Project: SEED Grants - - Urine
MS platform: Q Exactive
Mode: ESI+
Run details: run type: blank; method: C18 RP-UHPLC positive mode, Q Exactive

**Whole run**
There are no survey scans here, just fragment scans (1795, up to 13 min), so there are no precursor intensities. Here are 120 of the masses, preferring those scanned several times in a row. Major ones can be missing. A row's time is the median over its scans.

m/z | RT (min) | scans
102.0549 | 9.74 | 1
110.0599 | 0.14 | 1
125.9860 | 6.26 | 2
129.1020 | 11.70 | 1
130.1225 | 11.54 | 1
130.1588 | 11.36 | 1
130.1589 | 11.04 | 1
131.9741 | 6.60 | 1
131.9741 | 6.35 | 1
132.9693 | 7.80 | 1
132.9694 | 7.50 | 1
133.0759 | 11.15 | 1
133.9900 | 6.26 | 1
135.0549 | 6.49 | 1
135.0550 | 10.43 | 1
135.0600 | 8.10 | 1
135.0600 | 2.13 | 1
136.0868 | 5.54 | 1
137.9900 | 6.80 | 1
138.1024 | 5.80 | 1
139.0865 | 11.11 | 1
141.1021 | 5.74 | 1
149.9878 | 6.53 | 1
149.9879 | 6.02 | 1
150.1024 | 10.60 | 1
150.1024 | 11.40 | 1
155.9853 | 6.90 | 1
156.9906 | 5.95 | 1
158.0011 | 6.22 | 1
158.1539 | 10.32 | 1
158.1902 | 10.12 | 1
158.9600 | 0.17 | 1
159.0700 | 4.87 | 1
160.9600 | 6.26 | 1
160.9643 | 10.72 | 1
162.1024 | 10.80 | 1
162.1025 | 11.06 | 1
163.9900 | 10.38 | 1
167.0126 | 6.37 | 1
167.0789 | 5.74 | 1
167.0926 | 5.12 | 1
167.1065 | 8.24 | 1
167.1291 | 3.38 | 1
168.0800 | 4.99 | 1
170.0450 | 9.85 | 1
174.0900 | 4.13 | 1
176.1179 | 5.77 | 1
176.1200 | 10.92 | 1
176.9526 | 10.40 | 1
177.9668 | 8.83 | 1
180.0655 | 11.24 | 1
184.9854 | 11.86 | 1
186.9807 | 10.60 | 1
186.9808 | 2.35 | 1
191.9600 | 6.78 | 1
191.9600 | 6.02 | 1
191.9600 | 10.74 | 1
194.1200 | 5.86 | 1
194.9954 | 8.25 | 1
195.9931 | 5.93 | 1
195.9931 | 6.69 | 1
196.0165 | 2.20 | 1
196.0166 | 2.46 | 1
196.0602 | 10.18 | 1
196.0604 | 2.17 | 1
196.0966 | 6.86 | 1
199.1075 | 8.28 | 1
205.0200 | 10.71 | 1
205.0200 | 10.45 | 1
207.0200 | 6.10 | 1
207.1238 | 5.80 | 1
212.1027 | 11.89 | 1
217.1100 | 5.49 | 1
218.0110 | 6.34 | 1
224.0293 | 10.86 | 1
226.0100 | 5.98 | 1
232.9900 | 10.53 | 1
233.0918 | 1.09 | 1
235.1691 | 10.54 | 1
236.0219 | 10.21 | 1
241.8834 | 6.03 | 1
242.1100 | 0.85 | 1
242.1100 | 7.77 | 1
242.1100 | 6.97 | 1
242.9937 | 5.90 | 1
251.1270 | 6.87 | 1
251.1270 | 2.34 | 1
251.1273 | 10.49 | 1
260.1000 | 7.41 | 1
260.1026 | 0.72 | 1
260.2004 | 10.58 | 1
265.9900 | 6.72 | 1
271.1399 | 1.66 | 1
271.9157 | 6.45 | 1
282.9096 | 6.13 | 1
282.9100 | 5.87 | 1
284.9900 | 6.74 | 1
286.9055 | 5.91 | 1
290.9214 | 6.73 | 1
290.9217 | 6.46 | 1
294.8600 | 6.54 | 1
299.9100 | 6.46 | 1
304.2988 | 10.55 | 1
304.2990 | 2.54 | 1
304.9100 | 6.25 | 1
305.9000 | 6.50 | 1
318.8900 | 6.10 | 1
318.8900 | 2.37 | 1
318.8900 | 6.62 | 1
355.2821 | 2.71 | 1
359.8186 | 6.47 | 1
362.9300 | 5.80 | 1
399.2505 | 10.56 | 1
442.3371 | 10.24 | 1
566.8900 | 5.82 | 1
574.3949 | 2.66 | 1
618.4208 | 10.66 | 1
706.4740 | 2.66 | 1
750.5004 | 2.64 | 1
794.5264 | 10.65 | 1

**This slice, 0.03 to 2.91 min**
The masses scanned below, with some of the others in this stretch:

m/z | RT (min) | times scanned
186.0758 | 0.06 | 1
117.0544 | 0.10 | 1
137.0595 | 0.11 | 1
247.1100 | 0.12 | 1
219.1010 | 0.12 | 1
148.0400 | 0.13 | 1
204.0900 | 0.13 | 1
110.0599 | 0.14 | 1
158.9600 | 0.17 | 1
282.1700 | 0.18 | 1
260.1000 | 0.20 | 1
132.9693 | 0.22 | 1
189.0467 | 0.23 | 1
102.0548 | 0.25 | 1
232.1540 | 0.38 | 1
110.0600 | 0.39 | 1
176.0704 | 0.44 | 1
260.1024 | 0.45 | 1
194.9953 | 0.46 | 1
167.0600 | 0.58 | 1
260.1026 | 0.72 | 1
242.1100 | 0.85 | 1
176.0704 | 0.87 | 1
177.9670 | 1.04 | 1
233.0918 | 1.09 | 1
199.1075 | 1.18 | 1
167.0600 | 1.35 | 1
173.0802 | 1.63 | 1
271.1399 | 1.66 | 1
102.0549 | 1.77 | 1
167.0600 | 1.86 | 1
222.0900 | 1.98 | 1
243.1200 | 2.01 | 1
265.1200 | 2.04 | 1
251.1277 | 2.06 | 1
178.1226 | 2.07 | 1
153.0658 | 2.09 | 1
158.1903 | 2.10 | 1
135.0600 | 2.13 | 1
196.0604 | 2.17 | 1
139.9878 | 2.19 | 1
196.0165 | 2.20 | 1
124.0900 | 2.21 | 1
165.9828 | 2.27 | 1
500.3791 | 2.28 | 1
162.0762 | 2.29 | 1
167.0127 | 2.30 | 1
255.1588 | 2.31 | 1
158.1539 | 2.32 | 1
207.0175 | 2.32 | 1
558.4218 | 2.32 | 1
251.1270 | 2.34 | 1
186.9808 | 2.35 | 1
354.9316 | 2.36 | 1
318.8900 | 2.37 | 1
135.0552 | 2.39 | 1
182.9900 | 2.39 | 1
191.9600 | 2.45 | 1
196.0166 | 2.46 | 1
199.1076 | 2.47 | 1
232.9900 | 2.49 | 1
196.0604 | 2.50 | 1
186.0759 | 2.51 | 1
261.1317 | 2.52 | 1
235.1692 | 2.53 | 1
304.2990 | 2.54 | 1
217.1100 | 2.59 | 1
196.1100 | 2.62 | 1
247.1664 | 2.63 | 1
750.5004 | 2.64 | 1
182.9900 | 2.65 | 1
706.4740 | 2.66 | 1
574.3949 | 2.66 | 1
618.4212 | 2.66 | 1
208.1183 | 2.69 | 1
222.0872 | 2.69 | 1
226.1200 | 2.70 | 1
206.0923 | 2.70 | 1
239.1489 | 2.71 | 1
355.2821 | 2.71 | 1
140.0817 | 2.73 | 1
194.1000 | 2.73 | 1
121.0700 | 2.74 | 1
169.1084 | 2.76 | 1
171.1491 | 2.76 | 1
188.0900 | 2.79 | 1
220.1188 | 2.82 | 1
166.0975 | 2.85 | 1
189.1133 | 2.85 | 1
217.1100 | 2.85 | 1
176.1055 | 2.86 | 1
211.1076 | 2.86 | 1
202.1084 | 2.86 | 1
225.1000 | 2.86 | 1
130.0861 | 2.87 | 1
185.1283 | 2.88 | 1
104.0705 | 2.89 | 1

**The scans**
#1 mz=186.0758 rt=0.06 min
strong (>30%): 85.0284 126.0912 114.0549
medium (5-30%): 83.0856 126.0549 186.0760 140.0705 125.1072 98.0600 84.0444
Composition C8H12NO4+; not identified further. (p = 0.99)

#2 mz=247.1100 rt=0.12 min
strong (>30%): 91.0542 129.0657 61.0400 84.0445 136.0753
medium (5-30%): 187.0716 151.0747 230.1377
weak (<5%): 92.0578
Small ions: 129.0657 C5H9N2O2+, 91.0542 C7H7+, 84.0445 C4H6NO+. Often a marker: 91.0542 (benzyl or tropylium), 84.0445 (glutamate or glutamine fragment); isomers are possible. Tentative formulas, best first: C10H19N2O3S+, score 0.63. The first would be C10H18N2O3S as [M+H]+. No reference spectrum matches.

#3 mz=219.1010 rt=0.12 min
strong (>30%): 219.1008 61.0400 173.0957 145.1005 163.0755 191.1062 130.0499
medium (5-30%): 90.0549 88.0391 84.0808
Precursor loses CO to 191.1062, CH2O2 to 173.0957, C2H2O3 to 145.1005. Small ions: 145.1005 C11H13+, 84.0808 C5H10N+. Often a marker: 84.0808 (lysine or pipecolate immonium); isomers are possible. Formula: undetermined. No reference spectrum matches.

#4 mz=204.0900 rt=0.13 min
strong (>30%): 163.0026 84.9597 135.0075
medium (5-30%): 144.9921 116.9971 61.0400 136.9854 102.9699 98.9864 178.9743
Formula: undetermined. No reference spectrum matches.

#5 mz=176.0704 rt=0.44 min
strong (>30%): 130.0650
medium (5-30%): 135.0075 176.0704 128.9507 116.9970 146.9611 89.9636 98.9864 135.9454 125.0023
C10H10NO2+; most likely C10H9NO2 as [M+H]+. No structure assigned. (p = 0.97).
Candidates for C10H9NO2 [M+H]+, with the chance of each: Indole-3-acetic acid, O=C(O)Cc1c[nH]c2ccccc12 (28%); something else (72%)

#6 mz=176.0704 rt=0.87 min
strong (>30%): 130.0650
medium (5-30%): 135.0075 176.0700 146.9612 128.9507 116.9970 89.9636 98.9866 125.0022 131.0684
C10H10NO2+; most likely C10H9NO2 as [M+H]+. No structure assigned. (p = 0.98).
Candidates for C10H9NO2 [M+H]+, with the chance of each: Indole-3-acetic acid, O=C(O)Cc1c[nH]c2ccccc12 (28%); something else (72%)

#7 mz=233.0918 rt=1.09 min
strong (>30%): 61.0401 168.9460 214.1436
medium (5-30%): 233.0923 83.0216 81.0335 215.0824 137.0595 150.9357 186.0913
Precursor loses H2O to 215.0824. Ion formula probably C12H13N2O3+. This spectrum alone may not be enough to confirm it. (p = 0.77)

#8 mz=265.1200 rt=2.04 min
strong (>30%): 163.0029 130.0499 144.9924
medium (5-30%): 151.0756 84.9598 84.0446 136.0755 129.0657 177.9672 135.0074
Small ions: 151.0756 C9H11O2+, 136.0755 C8H10NO+, 130.0499 C5H8NO3+, 129.0657 C5H9N2O2+, 84.0446 C4H6NO+. Often a marker: 84.0446 (glutamate or glutamine fragment); isomers are possible. Formula: undetermined. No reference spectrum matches.

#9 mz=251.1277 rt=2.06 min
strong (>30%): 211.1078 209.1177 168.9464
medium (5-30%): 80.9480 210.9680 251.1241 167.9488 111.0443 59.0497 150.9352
Precursor loses C2H2O to 209.1177. Ion formula probably C14H19O4+. This spectrum alone may not be enough to confirm it. Some main peaks are unassigned, so the spectrum may be mixed.

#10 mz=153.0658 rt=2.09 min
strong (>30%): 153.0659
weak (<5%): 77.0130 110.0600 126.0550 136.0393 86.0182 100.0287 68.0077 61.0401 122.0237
N1-Methyl-2-pyridone-5-carboxamide, Cn1cc(C(N)=O)ccc1=O or a close isomer (C7H8N2O2, [M+H]+). (p = 0.92).
Candidates for C7H8N2O2 [M+H]+, with the chance of each: N1-Methyl-2-pyridone-5-carboxamide, Cn1cc(C(N)=O)ccc1=O (43%); something else (57%)

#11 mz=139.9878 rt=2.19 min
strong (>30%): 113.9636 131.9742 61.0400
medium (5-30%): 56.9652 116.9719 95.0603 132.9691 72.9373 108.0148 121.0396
Likely inorganic or metal-containing ion. This scan alone may not settle the call. (p = 0.78)

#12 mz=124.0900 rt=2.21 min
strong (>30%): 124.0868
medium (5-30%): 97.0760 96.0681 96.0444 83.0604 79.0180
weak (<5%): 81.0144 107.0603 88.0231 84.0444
Formula: undetermined. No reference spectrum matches.

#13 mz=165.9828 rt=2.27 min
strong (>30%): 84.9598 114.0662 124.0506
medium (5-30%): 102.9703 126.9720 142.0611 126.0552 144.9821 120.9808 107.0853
Formula: undetermined. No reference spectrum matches.

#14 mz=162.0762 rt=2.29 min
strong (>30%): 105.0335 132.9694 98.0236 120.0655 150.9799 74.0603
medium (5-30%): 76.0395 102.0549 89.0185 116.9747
Precursor loses C2H2O to 120.0655, C2H4O2 to 102.0549. C6H12NO4+; most likely C6H11NO4 as [M+H]+. No structure assigned.

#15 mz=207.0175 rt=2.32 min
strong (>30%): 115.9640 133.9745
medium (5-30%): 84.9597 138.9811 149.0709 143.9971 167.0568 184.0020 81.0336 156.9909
Likely inorganic or metal-containing ion. (p = 0.80)

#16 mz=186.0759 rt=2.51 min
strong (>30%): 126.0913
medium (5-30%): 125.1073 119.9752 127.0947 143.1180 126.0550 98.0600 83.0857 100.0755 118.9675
Precursor loses C2H4O2 to 126.0550. C8H12NO4+; most likely C8H11NO4 as [M+H]+. No structure assigned. (p = 0.71)

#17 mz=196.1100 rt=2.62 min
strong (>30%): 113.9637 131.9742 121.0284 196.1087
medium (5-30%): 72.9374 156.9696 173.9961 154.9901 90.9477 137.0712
Small ions: 137.0712 C7H9N2O+. Formula: undetermined. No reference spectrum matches.

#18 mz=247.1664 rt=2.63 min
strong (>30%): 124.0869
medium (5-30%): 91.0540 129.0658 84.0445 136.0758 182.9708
The ion at 124.0869 would be the monomer if this is a proton-bound dimer. Small ions: 129.0658 C5H9N2O2+, 124.0869 C6H10N3+, 84.0445 C4H6NO+. Tentative formulas, best first: C12H19N6+, score 0.10. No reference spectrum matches.

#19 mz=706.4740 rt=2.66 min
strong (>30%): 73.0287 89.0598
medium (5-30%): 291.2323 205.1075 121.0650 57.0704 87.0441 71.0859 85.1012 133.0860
C36H68NO12+; most likely C36H64O12 as [M+NH4]+. No structure assigned. (p = 0.90).
Candidates for C36H64O12 [M+NH4]+, with the chance of each: CCCCCCCCCc1ccc(OCCOCCOCCOCCOCCOCCOCCOCCOCCOCCOC=O)cc1 (in silico) (15%); CCCCCCCCCc1ccc(OCCOCCOCCOCCOCCOCCOCCOCCOCCOCC(=O)OC)cc1 (8%); CCCCCCCCCc1ccc(OCCOCCOCCOCCOCCOCCOCCOCCOCCOCCC(=O)O)cc1 (7%); something else (70%)

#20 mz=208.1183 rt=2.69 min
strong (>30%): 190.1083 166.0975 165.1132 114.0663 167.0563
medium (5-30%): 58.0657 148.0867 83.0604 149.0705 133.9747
Precursor loses H2O to 190.1083, HNCO to 165.1132. Ion formula probably C9H14N5O+. This spectrum alone may not be enough to confirm it. (p = 0.66)

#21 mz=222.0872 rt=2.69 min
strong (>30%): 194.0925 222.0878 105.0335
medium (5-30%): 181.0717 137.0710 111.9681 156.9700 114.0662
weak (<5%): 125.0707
Formula only (level 4): C10H11N3O3, [M+H]+.

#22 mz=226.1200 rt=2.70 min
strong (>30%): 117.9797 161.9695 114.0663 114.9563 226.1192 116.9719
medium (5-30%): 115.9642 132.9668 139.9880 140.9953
Small ions: 114.0663 C4H8N3O+. Formula: undetermined. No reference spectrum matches.

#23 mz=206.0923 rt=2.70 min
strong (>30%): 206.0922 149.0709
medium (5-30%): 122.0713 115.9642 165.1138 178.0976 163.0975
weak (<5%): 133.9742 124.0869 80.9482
Precursor loses CO to 178.0976. Ion formula probably C10H12N3O2+. (p = 0.56)

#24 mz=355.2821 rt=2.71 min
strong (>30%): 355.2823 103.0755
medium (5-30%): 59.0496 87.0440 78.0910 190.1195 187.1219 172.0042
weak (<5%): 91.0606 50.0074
Small ions: 103.0755 C5H11O2+, 87.0440 C4H7O2+, 59.0496 C3H7O+. Formula: undetermined. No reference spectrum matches.

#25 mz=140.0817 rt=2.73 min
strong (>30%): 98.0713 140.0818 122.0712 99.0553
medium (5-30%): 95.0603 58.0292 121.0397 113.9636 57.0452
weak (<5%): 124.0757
Composition C6H10N3O+; not identified further. (p = 1.00) Likely class: Organonitrogen compounds.

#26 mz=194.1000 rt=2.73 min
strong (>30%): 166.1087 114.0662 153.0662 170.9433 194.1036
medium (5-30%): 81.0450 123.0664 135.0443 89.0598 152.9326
Small ions: 114.0662 C4H8N3O+, 81.0450 C4H5N2+. Formula: undetermined. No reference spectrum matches.

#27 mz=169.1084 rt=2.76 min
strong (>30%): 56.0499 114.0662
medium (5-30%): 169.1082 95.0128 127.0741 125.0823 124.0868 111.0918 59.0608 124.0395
Composition C7H13N4O+; not identified further. (p = 0.91)

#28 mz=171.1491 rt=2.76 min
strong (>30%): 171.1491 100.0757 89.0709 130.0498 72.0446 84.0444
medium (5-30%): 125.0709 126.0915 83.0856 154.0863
Precursor loses C2H7N to 126.0915. Tentatively 3-Cyclohexyl-1,1-dimethylurea, CN(C)C(=O)NC1CCCCC1 or a related isomer (C9H18N2O, [M+H]+). (p = 0.55).
Candidates for C9H18N2O [M+H]+, with the chance of each: 3-Cyclohexyl-1,1-dimethylurea, CN(C)C(=O)NC1CCCCC1 (27%); something else (73%)

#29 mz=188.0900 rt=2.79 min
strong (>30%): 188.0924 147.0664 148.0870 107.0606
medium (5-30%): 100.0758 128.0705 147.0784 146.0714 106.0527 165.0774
Small ions: 128.0705 C6H10NO2+, 107.0606 C6H7N2+, 100.0758 C5H10NO+. Formula: undetermined. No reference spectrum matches.

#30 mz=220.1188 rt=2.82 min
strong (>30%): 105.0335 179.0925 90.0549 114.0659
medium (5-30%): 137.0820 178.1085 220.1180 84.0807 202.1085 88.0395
Precursor loses H2O to 202.1085, C2H2O to 178.1085. Ion formula probably C10H14N5O+. Another ion of the same compound would help confirm this. (p = 0.78)

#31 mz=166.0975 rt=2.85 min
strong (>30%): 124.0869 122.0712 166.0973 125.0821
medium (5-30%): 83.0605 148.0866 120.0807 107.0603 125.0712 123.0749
Precursor loses H2O to 148.0866, C2H2O to 124.0869. C8H12N3O+; most likely C8H11N3O as [M+H]+. No structure assigned. (p = 0.87).
Candidates for C8H11N3O [M+H]+, with the chance of each: N-[(2-methylpyrimidin-4-yl)methyl]acetamide, CC(=O)NCc1ccnc(C)n1 (5%); CC(=O)Cc1cnc(C)nc1N (in silico) (5%); Cc1ncc(CCC=O)c(N)n1 (in silico) (3%); something else (87%)

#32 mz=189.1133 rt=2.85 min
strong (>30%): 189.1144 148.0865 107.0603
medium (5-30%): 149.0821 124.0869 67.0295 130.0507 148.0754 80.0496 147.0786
Composition C10H13N4+; not identified further. (p = 0.97)

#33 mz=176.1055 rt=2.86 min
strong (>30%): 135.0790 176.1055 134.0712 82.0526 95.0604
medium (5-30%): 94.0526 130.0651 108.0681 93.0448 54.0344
Small ions: 134.0712 C7H8N3+, 130.0651 C9H8N+, 54.0344 C3H4N+. Often a marker: 130.0651 (indole methylene); isomers are possible. Formula: undetermined. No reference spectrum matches.

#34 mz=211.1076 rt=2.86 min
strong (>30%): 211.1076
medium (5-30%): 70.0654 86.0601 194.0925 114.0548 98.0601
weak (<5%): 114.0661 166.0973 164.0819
C10H15N2O3+; most likely C10H14N2O3 as [M+H]+. No structure assigned. (p = 0.96). Likely class: Carboxylic acids and derivatives.
Candidates for C10H14N2O3 [M+H]+, with the chance of each: Cyclic-Pro-hyp, O=C1C2CC(O)CN2C(=O)C2CCCN12 (37%); something else (63%)

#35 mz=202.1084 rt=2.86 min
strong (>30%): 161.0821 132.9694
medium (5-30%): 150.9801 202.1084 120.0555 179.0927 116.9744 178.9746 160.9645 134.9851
Composition C10H12N5+; not identified further.

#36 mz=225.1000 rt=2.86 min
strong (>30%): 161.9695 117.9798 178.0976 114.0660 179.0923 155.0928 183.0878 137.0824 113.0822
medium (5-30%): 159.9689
Small ions: 155.0928 C6H11N4O+, 113.0822 C4H9N4+. Formula: undetermined. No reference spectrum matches.

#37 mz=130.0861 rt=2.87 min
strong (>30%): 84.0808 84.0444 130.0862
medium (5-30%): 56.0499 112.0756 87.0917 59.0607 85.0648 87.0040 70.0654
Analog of 5-propyloxolan-2-one (CCCC1CCC(=O)O1); mass difference +0.9952, +N -CH. That gives C6H11NO2 ([M+H]+). The link is tentative.

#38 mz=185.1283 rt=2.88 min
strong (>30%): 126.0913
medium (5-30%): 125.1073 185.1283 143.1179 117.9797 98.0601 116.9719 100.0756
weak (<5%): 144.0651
Precursor loses C2H2O to 143.1179, C2H4O2 to 125.1073. C9H17N2O2+; most likely C9H16N2O2 as [M+H]+. No structure assigned. (p = 0.88).
Candidates for C9H16N2O2 [M+H]+, with the chance of each: N-[3-(2-oxopyrrolidin-1-yl)propyl]acetamide, CC(=O)NCCCN1CCCC1=O (54%); something else (46%)

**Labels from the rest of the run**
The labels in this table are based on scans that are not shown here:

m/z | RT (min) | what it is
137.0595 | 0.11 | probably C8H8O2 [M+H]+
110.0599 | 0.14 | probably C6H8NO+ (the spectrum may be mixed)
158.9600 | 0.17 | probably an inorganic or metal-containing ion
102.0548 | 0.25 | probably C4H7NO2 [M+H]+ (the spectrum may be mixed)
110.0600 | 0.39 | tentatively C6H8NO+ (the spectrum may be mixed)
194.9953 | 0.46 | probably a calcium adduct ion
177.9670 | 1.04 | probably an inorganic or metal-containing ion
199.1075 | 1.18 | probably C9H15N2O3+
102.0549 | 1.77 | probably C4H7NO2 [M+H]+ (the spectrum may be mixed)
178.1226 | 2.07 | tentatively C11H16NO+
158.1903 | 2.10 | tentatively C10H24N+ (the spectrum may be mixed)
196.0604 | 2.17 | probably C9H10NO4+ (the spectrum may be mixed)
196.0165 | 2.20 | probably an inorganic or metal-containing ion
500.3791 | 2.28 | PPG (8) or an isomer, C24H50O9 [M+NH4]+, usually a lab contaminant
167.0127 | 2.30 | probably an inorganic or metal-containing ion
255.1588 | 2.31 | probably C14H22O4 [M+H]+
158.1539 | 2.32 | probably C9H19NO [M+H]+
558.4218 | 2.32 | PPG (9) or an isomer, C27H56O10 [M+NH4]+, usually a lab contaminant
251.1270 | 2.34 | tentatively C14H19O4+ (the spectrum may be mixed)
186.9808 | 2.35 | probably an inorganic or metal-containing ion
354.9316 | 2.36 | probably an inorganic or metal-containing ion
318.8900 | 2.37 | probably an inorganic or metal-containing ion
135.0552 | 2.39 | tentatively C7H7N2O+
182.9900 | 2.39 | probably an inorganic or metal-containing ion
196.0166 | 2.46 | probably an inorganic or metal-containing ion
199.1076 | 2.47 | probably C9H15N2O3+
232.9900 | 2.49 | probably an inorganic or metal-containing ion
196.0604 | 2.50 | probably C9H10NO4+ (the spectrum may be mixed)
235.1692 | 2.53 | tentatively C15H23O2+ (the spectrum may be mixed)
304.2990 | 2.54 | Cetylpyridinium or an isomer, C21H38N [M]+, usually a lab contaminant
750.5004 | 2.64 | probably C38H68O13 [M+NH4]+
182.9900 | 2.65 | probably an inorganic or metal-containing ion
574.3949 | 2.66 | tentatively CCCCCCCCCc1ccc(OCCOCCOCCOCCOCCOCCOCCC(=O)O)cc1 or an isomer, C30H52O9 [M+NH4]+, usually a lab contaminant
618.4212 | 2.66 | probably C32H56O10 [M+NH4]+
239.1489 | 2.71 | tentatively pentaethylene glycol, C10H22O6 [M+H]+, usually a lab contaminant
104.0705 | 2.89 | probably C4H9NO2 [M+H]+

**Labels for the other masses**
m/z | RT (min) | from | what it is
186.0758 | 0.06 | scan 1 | C8H12NO4+
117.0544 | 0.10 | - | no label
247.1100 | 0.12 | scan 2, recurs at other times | no label (perhaps background, or a peak's tail)
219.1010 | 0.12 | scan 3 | no label
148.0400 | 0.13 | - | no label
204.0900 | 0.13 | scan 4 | no label
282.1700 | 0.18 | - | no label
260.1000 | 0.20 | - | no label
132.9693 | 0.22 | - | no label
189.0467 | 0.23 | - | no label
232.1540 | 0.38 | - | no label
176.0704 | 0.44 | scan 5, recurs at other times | probably C10H9NO2 [M+H]+ (perhaps background, or a peak's tail)
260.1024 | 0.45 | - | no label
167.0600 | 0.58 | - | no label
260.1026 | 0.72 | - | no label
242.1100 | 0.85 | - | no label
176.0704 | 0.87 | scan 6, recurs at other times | probably C10H9NO2 [M+H]+ (perhaps background, or a peak's tail)
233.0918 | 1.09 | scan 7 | tentatively C12H13N2O3+
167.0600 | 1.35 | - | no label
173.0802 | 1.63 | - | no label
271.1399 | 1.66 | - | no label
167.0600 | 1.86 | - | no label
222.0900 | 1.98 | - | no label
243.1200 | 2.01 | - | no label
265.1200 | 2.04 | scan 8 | no label
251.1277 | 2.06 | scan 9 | tentatively C14H19O4+ (the spectrum may be mixed)
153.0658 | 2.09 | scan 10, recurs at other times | N1-Methyl-2-pyridone-5-carboxamide or an isomer, C7H8N2O2 [M+H]+ (perhaps background, or a peak's tail)
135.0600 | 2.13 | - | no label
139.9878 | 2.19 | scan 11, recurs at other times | probably an inorganic or metal-containing ion (perhaps background, or a peak's tail)
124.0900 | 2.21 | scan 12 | no label
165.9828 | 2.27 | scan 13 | no label
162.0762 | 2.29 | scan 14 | probably C6H11NO4 [M+H]+
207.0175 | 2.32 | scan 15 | probably an inorganic or metal-containing ion
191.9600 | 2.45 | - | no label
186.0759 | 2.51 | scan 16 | probably C8H11NO4 [M+H]+
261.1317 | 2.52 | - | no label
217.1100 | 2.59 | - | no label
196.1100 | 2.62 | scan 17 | no label
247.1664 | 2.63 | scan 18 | no label
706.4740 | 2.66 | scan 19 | probably C36H64O12 [M+NH4]+
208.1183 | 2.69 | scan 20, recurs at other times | tentatively C9H14N5O+ (perhaps background, or a peak's tail)
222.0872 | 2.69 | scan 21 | probably C10H11N3O3 [M+H]+
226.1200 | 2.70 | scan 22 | no label
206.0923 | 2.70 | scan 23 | tentatively C10H12N3O2+
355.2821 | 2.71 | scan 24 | no label
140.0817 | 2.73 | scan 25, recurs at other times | C6H10N3O+ (perhaps background, or a peak's tail)
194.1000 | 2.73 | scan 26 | no label
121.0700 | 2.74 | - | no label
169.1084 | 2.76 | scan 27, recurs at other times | C7H13N4O+ (perhaps background, or a peak's tail)
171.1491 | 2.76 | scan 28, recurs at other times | tentatively 3-Cyclohexyl-1,1-dimethylurea or an isomer, C9H18N2O [M+H]+ (perhaps background, or a peak's tail)
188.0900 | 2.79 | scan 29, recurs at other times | no label (perhaps background, or a peak's tail)
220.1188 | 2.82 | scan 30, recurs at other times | tentatively C10H14N5O+ (perhaps background, or a peak's tail)
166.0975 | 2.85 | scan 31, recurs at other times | probably C8H11N3O [M+H]+ (perhaps background, or a peak's tail)
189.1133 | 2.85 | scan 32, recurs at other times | C10H13N4+ (perhaps background, or a peak's tail)
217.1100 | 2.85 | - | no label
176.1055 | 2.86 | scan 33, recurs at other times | no label (perhaps background, or a peak's tail)
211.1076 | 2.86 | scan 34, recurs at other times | probably C10H14N2O3 [M+H]+ (perhaps background, or a peak's tail)
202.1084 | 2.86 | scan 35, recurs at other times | probably C10H12N5+ (perhaps background, or a peak's tail)
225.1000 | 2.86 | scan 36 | no label
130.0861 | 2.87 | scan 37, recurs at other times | probably C6H11NO2 [M+H]+ (perhaps background, or a peak's tail)
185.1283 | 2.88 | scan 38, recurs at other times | probably C9H16N2O2 [M+H]+ (perhaps background, or a peak's tail)